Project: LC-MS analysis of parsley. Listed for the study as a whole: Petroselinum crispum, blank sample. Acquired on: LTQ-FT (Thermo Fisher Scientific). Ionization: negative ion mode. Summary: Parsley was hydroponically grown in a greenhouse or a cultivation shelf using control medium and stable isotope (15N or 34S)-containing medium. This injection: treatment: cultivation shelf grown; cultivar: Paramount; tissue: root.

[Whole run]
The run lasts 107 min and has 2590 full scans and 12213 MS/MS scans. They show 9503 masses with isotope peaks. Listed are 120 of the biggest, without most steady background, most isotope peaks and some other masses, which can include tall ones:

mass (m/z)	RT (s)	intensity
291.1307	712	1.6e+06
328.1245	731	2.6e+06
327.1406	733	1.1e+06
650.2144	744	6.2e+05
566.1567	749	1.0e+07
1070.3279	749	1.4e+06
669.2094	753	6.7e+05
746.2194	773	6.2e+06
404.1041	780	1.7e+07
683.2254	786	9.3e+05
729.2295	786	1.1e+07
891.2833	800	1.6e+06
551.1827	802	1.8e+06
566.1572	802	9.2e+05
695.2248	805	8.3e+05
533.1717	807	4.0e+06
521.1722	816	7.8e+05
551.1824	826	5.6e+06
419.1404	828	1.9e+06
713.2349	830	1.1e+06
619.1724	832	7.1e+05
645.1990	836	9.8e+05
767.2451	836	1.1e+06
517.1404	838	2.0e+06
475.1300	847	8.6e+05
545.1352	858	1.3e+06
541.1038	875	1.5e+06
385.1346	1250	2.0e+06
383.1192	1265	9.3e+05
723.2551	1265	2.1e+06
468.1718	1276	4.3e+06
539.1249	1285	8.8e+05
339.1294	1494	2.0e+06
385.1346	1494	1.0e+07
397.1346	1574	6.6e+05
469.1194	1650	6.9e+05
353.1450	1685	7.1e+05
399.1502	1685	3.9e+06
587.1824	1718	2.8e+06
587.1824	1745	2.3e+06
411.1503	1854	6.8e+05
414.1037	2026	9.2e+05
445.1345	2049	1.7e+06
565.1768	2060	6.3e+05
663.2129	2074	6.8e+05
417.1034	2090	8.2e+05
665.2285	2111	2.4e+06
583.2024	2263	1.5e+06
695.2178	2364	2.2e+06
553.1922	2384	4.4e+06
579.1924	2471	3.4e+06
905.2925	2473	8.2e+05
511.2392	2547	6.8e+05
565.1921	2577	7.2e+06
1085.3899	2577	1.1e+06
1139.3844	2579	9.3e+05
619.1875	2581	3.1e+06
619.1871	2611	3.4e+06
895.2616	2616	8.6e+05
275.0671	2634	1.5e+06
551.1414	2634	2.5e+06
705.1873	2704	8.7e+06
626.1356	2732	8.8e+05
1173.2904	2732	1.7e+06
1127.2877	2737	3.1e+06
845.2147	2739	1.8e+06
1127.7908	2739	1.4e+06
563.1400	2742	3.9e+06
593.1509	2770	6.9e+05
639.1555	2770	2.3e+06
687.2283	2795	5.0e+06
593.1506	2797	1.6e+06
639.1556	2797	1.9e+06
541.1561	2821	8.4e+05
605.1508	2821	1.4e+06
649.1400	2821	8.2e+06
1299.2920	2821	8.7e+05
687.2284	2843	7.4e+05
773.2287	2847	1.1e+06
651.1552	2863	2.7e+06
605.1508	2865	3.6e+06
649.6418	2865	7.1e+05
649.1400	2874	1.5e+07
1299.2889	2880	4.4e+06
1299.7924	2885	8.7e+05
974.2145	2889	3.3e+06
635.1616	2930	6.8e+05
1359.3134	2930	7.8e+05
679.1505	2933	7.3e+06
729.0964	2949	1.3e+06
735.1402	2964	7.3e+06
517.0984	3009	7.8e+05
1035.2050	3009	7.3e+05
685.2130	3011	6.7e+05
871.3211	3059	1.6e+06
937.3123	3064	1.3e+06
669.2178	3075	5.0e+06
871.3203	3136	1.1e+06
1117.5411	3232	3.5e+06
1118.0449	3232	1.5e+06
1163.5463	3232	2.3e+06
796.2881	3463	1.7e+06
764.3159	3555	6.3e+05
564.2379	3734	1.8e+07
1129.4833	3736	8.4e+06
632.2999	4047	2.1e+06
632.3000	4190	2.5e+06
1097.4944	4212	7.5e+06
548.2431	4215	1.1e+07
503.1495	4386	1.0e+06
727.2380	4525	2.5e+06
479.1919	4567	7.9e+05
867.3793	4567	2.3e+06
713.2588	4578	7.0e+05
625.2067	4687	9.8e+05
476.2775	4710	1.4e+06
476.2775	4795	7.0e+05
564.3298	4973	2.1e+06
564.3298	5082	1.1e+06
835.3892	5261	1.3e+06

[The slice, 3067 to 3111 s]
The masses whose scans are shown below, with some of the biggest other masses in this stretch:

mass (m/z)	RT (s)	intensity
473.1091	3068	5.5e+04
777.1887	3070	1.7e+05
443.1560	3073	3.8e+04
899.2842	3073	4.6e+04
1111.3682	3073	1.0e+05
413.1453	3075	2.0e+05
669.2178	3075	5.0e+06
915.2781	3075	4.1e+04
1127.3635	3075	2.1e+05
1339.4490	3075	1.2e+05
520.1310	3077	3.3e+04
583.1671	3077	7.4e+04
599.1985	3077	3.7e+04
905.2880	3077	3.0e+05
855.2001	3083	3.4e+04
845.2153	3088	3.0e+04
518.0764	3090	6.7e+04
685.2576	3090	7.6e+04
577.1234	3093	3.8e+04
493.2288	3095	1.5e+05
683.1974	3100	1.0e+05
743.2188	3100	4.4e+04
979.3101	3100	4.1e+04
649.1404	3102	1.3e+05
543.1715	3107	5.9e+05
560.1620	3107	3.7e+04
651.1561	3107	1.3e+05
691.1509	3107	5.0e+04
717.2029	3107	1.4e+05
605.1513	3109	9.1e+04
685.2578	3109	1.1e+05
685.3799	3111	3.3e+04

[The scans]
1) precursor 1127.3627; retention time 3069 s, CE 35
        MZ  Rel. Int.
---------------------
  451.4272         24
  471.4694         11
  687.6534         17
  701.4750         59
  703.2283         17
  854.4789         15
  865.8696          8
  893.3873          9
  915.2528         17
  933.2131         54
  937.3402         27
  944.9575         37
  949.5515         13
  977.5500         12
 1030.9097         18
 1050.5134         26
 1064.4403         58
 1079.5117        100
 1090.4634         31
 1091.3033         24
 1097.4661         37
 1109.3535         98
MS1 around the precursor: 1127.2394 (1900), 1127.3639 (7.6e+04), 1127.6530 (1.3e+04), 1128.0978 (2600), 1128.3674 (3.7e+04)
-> Tentative composition C54H63O26-. This scan alone may not settle the call. Much of the strong signal is not assigned to this ion.

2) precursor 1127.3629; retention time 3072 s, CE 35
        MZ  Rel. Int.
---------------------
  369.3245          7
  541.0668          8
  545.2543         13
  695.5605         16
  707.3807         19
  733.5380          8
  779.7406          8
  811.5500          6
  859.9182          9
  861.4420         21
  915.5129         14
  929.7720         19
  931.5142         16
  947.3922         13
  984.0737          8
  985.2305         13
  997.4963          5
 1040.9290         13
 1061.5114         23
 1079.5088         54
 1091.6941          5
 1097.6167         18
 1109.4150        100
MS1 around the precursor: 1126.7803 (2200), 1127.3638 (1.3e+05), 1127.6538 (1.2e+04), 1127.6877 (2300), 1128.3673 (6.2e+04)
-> Tentative composition C54H63O26-. This scan alone may not settle the call. Much of the strong signal is not assigned to this ion.

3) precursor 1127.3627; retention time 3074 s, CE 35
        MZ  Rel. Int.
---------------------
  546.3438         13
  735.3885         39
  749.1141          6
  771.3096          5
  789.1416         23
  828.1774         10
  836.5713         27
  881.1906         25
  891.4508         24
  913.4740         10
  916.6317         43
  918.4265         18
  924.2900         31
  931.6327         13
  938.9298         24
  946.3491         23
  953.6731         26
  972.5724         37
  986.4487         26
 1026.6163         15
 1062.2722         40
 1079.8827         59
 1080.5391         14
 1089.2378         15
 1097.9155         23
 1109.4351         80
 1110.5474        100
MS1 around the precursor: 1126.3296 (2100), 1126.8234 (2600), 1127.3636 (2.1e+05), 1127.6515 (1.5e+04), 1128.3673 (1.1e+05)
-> Tentative composition C54H63O26-. This scan alone may not settle the call. Much of the strong signal is not assigned to this ion.

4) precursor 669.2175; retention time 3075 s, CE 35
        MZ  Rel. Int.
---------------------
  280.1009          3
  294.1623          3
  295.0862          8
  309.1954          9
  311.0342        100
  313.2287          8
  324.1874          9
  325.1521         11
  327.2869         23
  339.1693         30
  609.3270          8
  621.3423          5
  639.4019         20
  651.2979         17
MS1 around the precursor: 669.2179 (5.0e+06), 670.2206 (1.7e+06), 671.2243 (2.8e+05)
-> Ion formula C34H37O14-; adduct and structure open. This scan alone may not settle the call.

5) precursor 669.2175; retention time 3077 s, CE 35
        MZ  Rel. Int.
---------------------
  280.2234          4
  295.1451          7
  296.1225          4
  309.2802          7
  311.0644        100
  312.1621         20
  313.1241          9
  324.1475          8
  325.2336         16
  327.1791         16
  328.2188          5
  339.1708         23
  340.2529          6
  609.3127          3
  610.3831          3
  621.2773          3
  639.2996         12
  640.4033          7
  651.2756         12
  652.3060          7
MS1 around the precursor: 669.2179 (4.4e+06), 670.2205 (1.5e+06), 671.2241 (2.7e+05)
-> Ion formula C34H37O14-; adduct and structure open. This scan alone may not settle the call.

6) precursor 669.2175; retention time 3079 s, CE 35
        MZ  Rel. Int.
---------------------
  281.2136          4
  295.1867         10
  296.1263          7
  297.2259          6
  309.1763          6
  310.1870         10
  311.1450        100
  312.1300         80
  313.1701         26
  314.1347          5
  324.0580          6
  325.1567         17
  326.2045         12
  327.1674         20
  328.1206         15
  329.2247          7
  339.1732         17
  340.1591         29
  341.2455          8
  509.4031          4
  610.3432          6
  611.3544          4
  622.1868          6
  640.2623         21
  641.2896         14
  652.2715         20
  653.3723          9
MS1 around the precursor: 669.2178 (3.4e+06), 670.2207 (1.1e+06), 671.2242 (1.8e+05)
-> Ion formula C34H37O14-; adduct and structure open. This scan alone may not settle the call. Much of the strong signal is not assigned to this ion.

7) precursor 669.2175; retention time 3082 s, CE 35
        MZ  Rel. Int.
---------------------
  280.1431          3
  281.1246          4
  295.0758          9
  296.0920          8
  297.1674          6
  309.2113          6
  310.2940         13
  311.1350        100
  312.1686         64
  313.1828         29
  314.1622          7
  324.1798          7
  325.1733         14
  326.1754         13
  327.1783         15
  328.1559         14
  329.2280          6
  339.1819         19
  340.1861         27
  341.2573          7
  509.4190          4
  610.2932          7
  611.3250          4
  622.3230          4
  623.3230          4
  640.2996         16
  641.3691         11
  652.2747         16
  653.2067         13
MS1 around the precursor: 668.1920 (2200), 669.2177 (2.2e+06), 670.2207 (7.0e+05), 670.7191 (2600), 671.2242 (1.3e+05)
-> Ion formula C34H37O14-; adduct and structure open. This scan alone may not settle the call.

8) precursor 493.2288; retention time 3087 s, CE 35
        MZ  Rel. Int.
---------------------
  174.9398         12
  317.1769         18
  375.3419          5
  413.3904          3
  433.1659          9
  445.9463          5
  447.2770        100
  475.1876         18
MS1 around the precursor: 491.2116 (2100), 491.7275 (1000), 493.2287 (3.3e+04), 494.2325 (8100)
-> Tentative composition C22H37O12-. This scan alone may not settle the call. Much of the strong signal is not assigned to this ion.

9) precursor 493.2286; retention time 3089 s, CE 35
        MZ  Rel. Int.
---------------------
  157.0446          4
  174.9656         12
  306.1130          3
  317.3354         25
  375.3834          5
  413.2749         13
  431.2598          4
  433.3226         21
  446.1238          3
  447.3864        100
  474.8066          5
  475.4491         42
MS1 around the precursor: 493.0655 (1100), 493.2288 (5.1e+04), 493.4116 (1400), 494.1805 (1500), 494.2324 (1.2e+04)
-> Tentative composition C22H37O12-. This scan alone may not settle the call. Much of the strong signal is not assigned to this ion.

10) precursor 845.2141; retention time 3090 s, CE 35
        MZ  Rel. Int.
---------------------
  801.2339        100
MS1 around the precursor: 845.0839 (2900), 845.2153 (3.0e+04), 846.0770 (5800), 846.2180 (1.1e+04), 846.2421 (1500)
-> Tentative composition C39H41O21-.

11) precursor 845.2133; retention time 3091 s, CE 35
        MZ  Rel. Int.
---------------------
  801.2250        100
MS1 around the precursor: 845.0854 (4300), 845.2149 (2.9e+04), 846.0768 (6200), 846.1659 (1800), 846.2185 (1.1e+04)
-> Tentative composition C39H41O21-.

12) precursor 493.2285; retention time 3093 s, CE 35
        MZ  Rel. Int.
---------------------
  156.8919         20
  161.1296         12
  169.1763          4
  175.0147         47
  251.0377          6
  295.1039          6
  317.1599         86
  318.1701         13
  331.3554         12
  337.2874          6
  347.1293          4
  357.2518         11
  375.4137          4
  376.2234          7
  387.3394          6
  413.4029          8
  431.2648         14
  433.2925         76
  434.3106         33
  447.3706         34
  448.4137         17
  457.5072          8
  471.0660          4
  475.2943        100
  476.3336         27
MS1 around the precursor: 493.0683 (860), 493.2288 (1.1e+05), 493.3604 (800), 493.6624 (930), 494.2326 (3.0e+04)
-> Tentative composition C22H37O12-. This scan alone may not settle the call. Much of the strong signal is not assigned to this ion.

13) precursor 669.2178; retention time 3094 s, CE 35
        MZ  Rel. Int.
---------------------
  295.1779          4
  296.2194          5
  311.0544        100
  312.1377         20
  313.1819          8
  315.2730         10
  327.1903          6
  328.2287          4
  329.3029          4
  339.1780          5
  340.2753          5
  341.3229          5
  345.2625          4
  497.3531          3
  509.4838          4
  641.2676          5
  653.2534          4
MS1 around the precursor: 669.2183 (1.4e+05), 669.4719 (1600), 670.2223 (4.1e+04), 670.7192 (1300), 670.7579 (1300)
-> Ion formula C34H37O14-; adduct and structure open. This scan alone may not settle the call.

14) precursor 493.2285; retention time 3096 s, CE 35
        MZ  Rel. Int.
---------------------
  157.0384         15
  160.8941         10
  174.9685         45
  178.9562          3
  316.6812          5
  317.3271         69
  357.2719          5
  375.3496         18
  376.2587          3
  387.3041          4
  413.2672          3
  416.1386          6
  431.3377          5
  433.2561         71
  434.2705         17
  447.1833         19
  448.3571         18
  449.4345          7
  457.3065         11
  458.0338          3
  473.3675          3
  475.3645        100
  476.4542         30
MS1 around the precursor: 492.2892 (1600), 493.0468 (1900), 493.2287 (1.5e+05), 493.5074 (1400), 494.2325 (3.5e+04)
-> Tentative composition C22H37O12-. This ion alone may not settle the call. Much of the strong signal is not assigned to this ion.

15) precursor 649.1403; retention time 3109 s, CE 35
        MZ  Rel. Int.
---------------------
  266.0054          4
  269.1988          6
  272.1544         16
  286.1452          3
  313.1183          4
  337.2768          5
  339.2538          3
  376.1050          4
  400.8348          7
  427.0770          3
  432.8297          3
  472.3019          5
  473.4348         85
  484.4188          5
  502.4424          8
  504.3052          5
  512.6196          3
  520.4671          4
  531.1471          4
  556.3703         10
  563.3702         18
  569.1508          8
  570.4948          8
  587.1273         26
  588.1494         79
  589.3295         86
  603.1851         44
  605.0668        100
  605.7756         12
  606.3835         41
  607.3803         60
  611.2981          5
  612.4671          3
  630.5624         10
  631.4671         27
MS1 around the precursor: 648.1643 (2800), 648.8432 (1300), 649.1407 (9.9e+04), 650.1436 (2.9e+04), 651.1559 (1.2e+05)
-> Tentative composition C29H29O17-. Much of the strong signal is not assigned to this ion.

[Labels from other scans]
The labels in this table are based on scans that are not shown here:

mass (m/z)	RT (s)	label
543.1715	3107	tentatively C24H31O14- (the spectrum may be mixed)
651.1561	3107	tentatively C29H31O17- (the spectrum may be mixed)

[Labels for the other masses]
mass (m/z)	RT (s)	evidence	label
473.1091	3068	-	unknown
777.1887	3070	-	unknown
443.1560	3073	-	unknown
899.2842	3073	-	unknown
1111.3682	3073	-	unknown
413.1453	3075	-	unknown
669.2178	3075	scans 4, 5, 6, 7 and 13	probably C34H37O14-
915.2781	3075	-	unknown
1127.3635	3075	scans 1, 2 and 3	tentatively C54H63O26- (the spectrum may be mixed)
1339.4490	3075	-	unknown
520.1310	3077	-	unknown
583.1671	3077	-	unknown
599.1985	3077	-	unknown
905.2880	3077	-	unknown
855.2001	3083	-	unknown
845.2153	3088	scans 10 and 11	tentatively C39H41O21-
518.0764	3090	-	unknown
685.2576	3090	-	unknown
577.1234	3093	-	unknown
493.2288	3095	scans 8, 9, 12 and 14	tentatively C22H37O12- (the spectrum may be mixed)
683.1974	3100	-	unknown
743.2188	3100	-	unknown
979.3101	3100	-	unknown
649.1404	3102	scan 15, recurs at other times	tentatively C29H29O17- (the spectrum may be mixed) (perhaps background, or a peak's tail)
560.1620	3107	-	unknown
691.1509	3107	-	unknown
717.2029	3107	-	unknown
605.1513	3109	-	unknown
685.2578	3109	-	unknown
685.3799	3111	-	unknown